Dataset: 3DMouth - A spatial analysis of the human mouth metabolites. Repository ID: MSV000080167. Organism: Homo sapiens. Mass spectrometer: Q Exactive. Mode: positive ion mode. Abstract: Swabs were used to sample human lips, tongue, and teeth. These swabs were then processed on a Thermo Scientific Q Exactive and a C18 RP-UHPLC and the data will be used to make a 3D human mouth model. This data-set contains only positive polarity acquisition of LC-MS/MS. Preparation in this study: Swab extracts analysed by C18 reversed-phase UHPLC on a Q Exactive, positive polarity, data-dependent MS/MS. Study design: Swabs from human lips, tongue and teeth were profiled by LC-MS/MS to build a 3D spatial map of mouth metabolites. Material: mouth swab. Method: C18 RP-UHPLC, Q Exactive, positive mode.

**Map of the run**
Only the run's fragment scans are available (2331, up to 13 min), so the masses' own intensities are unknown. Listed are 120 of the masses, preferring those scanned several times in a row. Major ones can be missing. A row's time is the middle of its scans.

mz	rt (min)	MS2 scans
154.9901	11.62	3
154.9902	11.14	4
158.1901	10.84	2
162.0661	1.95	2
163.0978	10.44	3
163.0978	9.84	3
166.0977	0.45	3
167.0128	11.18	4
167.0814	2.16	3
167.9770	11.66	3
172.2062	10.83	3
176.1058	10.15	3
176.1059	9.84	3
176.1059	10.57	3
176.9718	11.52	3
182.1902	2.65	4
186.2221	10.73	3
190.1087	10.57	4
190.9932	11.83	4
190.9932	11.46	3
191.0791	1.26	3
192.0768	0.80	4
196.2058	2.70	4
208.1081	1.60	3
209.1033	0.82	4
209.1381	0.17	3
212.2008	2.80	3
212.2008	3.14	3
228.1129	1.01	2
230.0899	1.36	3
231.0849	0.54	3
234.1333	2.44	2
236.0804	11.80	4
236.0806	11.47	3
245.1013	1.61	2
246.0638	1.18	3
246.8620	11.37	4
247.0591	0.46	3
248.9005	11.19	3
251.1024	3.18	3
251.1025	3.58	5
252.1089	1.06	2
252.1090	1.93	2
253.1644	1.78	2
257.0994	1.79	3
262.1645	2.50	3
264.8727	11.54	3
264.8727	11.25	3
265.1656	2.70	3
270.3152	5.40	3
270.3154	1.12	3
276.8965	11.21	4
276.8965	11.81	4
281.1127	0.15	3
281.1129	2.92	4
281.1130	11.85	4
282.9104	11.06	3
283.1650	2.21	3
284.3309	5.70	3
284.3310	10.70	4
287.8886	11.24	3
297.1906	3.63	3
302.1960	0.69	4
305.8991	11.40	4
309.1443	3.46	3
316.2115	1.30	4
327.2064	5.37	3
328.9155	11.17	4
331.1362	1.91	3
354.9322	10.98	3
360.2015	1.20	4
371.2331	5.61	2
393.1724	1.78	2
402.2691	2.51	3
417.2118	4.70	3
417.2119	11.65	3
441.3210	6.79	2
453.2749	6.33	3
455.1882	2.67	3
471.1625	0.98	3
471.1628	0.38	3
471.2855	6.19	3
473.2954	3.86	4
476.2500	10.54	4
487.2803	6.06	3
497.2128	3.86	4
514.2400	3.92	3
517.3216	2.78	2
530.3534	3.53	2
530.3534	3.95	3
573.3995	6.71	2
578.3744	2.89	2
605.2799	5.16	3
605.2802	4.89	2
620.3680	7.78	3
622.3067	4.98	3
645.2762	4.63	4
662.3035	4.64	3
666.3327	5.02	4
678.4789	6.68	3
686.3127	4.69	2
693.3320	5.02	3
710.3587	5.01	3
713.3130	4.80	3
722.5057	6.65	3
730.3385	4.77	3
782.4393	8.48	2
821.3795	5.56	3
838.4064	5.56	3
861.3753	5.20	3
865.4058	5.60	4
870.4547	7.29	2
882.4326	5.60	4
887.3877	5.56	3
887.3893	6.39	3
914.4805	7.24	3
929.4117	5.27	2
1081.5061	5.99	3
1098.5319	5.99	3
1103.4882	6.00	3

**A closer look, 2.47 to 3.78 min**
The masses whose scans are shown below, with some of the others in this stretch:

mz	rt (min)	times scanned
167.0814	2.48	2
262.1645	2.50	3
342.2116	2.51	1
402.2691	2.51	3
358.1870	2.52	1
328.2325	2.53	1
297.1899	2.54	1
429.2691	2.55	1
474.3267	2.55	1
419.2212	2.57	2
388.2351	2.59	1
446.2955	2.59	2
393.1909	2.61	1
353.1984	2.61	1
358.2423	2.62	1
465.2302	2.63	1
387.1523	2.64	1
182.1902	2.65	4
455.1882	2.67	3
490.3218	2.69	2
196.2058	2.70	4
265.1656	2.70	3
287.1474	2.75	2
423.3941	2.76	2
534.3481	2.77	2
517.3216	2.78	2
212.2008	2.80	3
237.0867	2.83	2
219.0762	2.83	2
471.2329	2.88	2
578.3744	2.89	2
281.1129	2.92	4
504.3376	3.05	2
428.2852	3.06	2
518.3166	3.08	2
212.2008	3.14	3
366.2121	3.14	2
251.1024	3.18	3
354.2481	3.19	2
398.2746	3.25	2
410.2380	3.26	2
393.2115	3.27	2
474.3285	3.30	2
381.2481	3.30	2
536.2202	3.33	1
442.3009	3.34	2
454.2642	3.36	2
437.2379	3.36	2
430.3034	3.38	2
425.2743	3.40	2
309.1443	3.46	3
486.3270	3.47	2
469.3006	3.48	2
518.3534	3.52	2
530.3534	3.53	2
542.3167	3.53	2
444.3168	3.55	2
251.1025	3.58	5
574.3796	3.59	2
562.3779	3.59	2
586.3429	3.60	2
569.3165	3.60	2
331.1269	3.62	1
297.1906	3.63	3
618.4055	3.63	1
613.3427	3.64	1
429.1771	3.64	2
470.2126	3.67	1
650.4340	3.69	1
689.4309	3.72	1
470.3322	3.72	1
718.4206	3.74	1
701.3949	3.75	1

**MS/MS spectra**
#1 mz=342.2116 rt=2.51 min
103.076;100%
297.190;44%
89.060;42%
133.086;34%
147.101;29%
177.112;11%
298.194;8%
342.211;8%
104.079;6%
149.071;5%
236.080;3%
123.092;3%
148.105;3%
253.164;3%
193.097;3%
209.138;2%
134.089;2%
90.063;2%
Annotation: Precursor loses CH3NO to 297.190. Tentatively COCCOCCOCCOCCOCCOCCOC=O or a related isomer (C14H28O8, [M+NH4]+).
Structure candidates for C14H28O8 [M+NH4]+, most likely first:
COCCOCCOCCOCCOCCOCCOC=O, p=33%
none of these, p=67%

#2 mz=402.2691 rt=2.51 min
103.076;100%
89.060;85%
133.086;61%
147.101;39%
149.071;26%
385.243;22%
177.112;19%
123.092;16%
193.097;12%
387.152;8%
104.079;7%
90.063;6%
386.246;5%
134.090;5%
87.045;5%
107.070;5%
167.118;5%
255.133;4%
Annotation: Precursor loses NH3 to 385.243. Fragments: 103.076 C5H11O2+, 89.060 C4H9O2+. [M+NH4]+ of C17H36O9, probably COCCOCCOCCOCCOCCOCCOCCOCCO.
Structure candidates for C17H36O9 [M+NH4]+, most likely first:
COCCOCCOCCOCCOCCOCCOCCOCCO, p=76%
none of these, p=24%

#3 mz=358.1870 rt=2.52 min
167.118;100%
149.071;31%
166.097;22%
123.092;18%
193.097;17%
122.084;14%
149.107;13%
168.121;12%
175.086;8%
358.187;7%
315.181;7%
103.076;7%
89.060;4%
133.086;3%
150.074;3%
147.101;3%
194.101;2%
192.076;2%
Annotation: Likely formula C18H23N5O3 ([M+H]+, ion C18H24N5O3+).

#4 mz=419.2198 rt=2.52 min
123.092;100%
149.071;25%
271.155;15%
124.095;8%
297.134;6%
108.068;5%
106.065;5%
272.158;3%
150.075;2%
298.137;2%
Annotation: Peaks explained: 149.071 C8H9N2O+, 123.092 C7H11N2+. Tentatively Cc1ccc(NC(=O)NC(C)c2ccccn2)cc1NC(=O)NC(C)c1ccccn1 or a related isomer (C23H26N6O2, [M+H]+).

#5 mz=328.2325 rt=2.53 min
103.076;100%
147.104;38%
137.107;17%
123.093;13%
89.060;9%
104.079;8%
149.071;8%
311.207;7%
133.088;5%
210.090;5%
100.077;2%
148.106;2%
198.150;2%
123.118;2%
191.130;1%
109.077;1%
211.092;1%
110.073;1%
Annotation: Peaks explained: 311.207 C14H31O7+, 147.104 C7H15O3+, 103.076 C5H11O2+, 89.060 C4H9O2+. [M+NH4]+ of C14H30O7; best candidate, uncertain: COCCOCCOCCOCCOCCOCCOC.
Structure candidates for C14H30O7 [M+NH4]+, most likely first:
COCCOCCOCCOCCOCCOCCOC, p=70%
none of these, p=30%

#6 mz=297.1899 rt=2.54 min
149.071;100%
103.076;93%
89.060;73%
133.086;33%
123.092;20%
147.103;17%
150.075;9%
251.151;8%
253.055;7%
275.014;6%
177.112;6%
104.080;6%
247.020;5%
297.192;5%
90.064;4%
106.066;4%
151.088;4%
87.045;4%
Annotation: Composition C13H29O7+; not identified further.

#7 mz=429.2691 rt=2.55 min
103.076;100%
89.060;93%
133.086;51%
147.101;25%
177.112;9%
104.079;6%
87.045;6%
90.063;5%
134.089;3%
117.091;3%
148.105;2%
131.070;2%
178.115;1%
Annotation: Assigned product ions: 103.076 C5H11O2+, 89.060 C4H9O2+. [M+H]+ of C19H40O10, probably nonaethylene glycol monomethyl ether, COCCOCCOCCOCCOCCOCCOCCOCCOCCO.
Structure candidates for C19H40O10 [M+H]+, most likely first:
nonaethylene glycol monomethyl ether, COCCOCCOCCOCCOCCOCCOCCOCCOCCO, p=76%
none of these, p=24%

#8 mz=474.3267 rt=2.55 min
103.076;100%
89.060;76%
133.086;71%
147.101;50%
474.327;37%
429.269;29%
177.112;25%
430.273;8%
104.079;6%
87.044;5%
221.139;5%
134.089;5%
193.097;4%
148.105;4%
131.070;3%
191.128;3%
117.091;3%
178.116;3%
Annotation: Precursor loses C2H7N to 429.269. Likely formula C21H44O10 ([M+NH4]+, ion C21H48NO10+). A better scan would help confirm this.

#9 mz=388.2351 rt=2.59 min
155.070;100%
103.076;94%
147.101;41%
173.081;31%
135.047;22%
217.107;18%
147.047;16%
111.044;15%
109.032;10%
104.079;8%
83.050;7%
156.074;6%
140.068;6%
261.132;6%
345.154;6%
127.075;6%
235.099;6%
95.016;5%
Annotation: Best ion formula, uncertain: C20H30N5O3+. Another ion of the same compound would help confirm this.

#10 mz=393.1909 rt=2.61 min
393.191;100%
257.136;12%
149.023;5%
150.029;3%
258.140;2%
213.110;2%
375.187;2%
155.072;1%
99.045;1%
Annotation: Formula candidates: C22H25N4O3+, score 0.18.

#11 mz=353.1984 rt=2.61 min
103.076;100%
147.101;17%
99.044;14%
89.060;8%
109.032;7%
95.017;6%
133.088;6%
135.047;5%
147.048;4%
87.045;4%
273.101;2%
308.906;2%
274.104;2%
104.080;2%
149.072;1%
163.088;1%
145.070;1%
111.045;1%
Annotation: Best ion formula, uncertain: C20H25N4O2+. Another ion of the same compound would help confirm this.

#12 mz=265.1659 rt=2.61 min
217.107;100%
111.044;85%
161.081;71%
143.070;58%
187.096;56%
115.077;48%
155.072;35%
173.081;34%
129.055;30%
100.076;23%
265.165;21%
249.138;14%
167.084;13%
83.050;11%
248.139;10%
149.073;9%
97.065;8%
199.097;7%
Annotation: Precursor loses NH3 to 248.139. Assigned product ions: 249.138 C12H17N4O2+, 115.077 C6H11O2+, 111.044 C6H7O2+, 100.076 C5H10NO+. Best ion formula, uncertain: C13H21N4O2+.

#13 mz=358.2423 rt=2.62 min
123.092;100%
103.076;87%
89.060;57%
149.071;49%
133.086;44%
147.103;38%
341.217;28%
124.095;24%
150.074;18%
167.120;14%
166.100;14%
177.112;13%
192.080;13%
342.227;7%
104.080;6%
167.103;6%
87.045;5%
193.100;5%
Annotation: Precursor loses NH3 to 341.217. Likely formula C15H32O8 ([M+NH4]+, ion C15H36NO8+).
Structure candidates for C15H32O8 [M+NH4]+, most likely first:
COCCOCCOCCOCCOCCOCCOCCO, p=44%
none of these, p=56%

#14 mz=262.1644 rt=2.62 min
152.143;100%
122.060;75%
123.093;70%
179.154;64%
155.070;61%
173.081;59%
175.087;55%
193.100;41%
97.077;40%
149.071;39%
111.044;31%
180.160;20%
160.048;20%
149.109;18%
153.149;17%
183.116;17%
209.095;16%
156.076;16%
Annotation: Best ion formula, uncertain: C12H24NO5+. A better scan would help confirm this. Some main peaks are unassigned, so the spectrum may be mixed.

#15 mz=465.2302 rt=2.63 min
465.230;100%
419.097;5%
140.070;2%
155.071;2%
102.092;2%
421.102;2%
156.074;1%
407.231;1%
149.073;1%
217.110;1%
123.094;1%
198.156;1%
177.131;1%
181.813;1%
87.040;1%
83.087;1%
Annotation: Best ion formula, uncertain: C19H38NaO11+. Another ion of the same compound would help confirm this.

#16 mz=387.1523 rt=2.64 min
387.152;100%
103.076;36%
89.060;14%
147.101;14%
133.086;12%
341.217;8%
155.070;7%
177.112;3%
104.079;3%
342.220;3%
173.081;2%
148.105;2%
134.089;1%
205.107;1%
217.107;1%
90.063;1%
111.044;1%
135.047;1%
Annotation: Best ion formula, uncertain: C18H24N2NaO6+. Another ion of the same compound would help confirm this.

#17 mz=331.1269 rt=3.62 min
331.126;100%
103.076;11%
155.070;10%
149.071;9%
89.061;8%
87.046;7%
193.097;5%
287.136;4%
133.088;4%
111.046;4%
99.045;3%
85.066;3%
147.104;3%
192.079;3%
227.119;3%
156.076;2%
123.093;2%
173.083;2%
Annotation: Precursor loses CO2 to 287.136. Best ion formula, uncertain: C15H20N2NaO5+.

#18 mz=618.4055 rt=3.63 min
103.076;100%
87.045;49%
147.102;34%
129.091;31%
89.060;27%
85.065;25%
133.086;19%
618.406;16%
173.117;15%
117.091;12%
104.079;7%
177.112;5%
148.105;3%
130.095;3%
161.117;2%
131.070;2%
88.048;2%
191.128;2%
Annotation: [M+NH4]+ of C28H56O13; best candidate, uncertain: C=CCOCCOCCOCCOCCOCCOCCOCCOCCOCCOCCOCCOCCOC.
Structure candidates for C28H56O13 [M+NH4]+, most likely first:
C=CCOCCOCCOCCOCCOCCOCCOCCOCCOCCOCCOCCOCCOC, p=58%
COCCOCCOCCOCCOCCOCCOCCOCCOCCOCCOCCOC1CCCCO1, p=5%
C=COCCCOCCOCCOCCOCCOCCOCCOCCOCCOCCOCCOCCOC, p=3%
none of these, p=34%

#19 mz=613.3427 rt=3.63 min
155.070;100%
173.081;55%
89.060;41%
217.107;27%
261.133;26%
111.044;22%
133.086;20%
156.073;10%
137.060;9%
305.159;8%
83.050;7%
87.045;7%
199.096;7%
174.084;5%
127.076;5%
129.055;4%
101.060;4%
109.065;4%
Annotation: Best ion formula, uncertain: C28H53O14+.

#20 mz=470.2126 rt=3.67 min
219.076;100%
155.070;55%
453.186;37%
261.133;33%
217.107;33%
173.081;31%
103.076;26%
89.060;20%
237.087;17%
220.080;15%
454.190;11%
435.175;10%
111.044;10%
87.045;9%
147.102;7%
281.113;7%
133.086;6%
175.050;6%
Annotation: Precursor loses NH3 to 453.186, H2O + NH3 to 435.175. Fragments with one fitting formula: 89.060 C4H9O2+, 87.045 C4H7O2+. Formula candidates: C25H32N3O4S+, score 0.40; C19H33N3NaO9+, score 0.11.

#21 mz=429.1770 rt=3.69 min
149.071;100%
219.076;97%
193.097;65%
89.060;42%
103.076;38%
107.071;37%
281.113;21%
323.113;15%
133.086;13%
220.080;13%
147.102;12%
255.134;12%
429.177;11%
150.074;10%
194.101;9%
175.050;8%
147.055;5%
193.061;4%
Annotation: Assigned product ions: 281.113 C13H17N2O5+, 219.076 C11H11N2O3+, 193.097 C10H13N2O2+, 149.071 C8H9N2O+, 107.071 C4H11O3+, 103.076 C5H11O2+. Best ion formula, uncertain: C21H25N4O6+.
Structure candidates for C21H24N4O6 [M+H]+, most likely first:
Cc1ccc(NC(=O)Nc2ccc(C)c(NC(=O)OCCOCCO)c2)cc1N=C=O (in silico), p=14%
none of these, p=86%

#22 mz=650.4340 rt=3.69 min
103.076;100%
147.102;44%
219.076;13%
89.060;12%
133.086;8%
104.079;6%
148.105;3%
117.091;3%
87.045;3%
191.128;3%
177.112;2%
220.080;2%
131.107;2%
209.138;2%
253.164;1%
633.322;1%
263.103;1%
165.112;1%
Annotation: Assigned ions: 147.102 C7H15O3+, 103.076 C5H11O2+, 89.060 C4H9O2+. Likely formula C29H60O14 ([M+NH4]+, ion C29H64NO14+).
Structure candidates for C29H60O14 [M+NH4]+, most likely first:
CCOCCOCCOCCOCCOCCOCCOCCOCCOCCOCCOCCOCCOCCOC, p=23%
none of these, p=77%

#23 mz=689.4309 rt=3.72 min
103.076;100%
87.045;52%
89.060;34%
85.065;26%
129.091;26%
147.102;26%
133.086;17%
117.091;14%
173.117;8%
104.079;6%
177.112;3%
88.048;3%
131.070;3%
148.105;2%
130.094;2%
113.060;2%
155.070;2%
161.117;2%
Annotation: Fragments: 103.076 C5H11O2+, 89.060 C4H9O2+, 87.045 C4H7O2+, 85.065 C5H9O+. Best ion formula, uncertain: C32H65O15+.

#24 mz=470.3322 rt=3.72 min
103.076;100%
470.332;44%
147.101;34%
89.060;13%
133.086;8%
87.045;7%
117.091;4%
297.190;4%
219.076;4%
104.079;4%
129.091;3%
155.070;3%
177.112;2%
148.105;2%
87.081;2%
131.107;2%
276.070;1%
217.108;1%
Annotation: Best ion formula, uncertain: C22H48NO9+. Another ion of the same compound would help confirm this.

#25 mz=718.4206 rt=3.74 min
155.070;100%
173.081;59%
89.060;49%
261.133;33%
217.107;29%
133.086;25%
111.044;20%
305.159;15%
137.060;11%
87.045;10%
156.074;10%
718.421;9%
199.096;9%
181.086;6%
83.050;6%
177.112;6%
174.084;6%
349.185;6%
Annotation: Likely formula C32H60O16 ([M+NH4]+, ion C32H64NO16+).

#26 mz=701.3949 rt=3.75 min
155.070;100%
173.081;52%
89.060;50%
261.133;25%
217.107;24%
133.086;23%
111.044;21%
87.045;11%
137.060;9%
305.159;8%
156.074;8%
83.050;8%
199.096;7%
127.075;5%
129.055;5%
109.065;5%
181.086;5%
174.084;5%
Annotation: Comes out with scan 25, and together they fit one molecule, C32H60O16, as [M+NH4]+ there and [M+H]+ here. The ion is then C32H61O16+.

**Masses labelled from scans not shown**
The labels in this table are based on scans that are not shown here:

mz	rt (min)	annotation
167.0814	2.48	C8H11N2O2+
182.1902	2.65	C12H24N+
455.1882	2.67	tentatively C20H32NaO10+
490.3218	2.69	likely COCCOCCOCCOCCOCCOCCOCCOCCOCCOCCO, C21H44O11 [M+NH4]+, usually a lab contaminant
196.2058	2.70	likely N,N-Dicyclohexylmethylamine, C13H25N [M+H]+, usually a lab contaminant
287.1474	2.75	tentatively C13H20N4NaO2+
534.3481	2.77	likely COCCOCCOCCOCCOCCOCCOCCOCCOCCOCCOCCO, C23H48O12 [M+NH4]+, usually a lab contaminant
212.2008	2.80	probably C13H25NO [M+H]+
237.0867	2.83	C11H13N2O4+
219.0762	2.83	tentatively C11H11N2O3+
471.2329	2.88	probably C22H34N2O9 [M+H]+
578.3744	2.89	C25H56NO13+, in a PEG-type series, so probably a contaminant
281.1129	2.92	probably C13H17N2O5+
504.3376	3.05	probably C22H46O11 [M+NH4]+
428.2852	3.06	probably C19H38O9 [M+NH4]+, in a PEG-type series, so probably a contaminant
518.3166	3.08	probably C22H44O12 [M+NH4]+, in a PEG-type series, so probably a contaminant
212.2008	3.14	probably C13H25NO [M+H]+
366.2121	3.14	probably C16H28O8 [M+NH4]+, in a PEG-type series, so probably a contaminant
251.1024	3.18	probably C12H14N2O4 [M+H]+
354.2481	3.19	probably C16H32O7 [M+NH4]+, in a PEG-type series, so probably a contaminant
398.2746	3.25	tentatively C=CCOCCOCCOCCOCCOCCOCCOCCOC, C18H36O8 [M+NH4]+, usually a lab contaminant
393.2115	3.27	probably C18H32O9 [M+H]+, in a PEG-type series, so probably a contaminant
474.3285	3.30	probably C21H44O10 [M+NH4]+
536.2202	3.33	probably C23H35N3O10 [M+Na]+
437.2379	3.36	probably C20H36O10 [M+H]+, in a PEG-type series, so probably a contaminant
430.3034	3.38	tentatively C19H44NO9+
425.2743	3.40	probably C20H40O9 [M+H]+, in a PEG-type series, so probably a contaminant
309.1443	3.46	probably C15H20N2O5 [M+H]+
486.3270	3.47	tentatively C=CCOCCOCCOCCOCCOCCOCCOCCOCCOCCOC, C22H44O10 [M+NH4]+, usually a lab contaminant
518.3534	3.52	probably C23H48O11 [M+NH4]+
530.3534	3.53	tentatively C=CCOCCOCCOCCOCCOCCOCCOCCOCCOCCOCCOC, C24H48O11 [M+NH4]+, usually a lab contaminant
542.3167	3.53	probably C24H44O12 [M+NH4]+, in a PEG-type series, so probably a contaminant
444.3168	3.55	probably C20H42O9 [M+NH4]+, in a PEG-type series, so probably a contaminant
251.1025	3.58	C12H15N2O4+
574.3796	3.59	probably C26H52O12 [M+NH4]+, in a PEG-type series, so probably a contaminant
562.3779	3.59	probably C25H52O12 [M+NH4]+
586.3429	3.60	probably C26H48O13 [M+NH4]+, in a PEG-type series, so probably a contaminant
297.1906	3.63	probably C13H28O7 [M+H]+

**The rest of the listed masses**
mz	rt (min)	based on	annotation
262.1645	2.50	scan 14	tentatively C12H24NO5+ (the spectrum may be mixed)
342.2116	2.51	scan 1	tentatively COCCOCCOCCOCCOCCOCCOC=O or an isomer, C14H28O8 [M+NH4]+, usually a lab contaminant
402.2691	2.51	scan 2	likely COCCOCCOCCOCCOCCOCCOCCOCCO, C17H36O9 [M+NH4]+, usually a lab contaminant
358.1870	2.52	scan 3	probably C18H23N5O3 [M+H]+
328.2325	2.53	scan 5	tentatively COCCOCCOCCOCCOCCOCCOC, C14H30O7 [M+NH4]+, usually a lab contaminant
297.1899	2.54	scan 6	C13H29O7+
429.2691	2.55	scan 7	likely nonaethylene glycol monomethyl ether, C19H40O10 [M+H]+, usually a lab contaminant
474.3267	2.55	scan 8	probably C21H44O10 [M+NH4]+, in a PEG-type series, so probably a contaminant
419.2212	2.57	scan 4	tentatively Cc1ccc(NC(=O)NC(C)c2ccccn2)cc1NC(=O)NC(C)c1ccccn1 or an isomer, C23H26N6O2 [M+H]+
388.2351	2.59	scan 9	tentatively C20H30N5O3+
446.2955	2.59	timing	probably [M+NH4]+ of the molecule that gives 429.2691 (likely nonaethylene glycol monomethyl ether), usually a lab contaminant
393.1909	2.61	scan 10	unknown
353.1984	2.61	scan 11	tentatively C20H25N4O2+
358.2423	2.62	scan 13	probably C15H32O8 [M+NH4]+, in a PEG-type series, so probably a contaminant
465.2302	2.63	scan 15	tentatively C19H38NaO11+
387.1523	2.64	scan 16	tentatively C18H24N2NaO6+
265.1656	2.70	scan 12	tentatively C13H21N4O2+
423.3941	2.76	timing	probably [2M+H]+ of the molecule that gives 212.2008 (C13H25NO)
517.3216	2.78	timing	probably [M+H]+ of the molecule that gives 534.3481 (likely COCCOCCOCCOCCOCCOCCOCCOCCOCCOCCOCCO), usually a lab contaminant
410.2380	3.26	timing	probably [M+NH4]+ of the molecule that gives 393.2115 (C18H32O9), in a PEG-type series, so probably a contaminant
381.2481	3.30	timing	probably [M+H]+ of the molecule that gives 398.2746 (tentatively C=CCOCCOCCOCCOCCOCCOCCOCCOC), usually a lab contaminant
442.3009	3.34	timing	probably [M+NH4]+ of the molecule that gives 425.2743 (C20H40O9), in a PEG-type series, so probably a contaminant
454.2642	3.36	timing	probably [M+NH4]+ of the molecule that gives 437.2379 (C20H36O10), in a PEG-type series, so probably a contaminant
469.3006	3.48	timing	probably [M+H]+ of the molecule that gives 486.3270 (tentatively C=CCOCCOCCOCCOCCOCCOCCOCCOCCOCCOC), usually a lab contaminant
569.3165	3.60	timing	probably [M+H]+ of the molecule that gives 586.3429 (C26H48O13), in a PEG-type series, so probably a contaminant
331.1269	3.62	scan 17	tentatively C15H20N2NaO5+
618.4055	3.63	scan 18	tentatively C=CCOCCOCCOCCOCCOCCOCCOCCOCCOCCOCCOCCOCCOC, C28H56O13 [M+NH4]+, usually a lab contaminant
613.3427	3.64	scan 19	tentatively C28H53O14+, in a PEG-type series, so probably a contaminant
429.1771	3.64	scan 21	tentatively C21H25N4O6+
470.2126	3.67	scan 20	unknown
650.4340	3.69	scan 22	probably C29H60O14 [M+NH4]+
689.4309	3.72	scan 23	tentatively C32H65O15+, in a PEG-type series, so probably a contaminant
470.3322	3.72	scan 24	tentatively C22H48NO9+, in a PEG-type series, so probably a contaminant
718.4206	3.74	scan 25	probably C32H60O16 [M+NH4]+, in a PEG-type series, so probably a contaminant
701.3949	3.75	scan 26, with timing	probably [M+H]+ of the molecule that gives 718.4206 (C32H60O16), in a PEG-type series, so probably a contaminant

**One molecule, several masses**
- At 2.55 min, 2 masses probably come from one molecule, likely nonaethylene glycol monomethyl ether (C19H40O10), usually a lab contaminant: 429.2691 [M+H]+ and 446.2955 [M+NH4]+.
- At 2.77 min, 2 masses probably come from one molecule, likely COCCOCCOCCOCCOCCOCCOCCOCCOCCOCCOCCO (C23H48O12), usually a lab contaminant: 534.3481 [M+NH4]+ and 517.3216 [M+H]+.
- At 2.80 min, 2 masses probably come from one molecule, C13H25NO: 212.2008 [M+H]+ and 423.3941 [2M+H]+.
- At 3.25 min, 2 masses probably come from one molecule, tentatively C=CCOCCOCCOCCOCCOCCOCCOCCOC (C18H36O8), usually a lab contaminant: 398.2746 [M+NH4]+ and 381.2481 [M+H]+.
- At 3.27 min, 2 masses probably come from one molecule, C18H32O9, in a PEG-type series, so probably a contaminant: 393.2115 [M+H]+ and 410.2380 [M+NH4]+.
- At 3.36 min, 2 masses probably come from one molecule, C20H36O10, in a PEG-type series, so probably a contaminant: 437.2379 [M+H]+ and 454.2642 [M+NH4]+.
- At 3.40 min, 2 masses probably come from one molecule, C20H40O9, in a PEG-type series, so probably a contaminant: 425.2743 [M+H]+ and 442.3009 [M+NH4]+.
- At 3.47 min, 2 masses probably come from one molecule, tentatively C=CCOCCOCCOCCOCCOCCOCCOCCOCCOCCOC (C22H44O10), usually a lab contaminant: 486.3270 [M+NH4]+ and 469.3006 [M+H]+.
- At 3.60 min, 2 masses probably come from one molecule, C26H48O13, in a PEG-type series, so probably a contaminant: 586.3429 [M+NH4]+ and 569.3165 [M+H]+.
- At 3.74 min, 2 masses probably come from one molecule, C32H60O16, in a PEG-type series, so probably a contaminant: 718.4206 [M+NH4]+ and 701.3949 [M+H]+.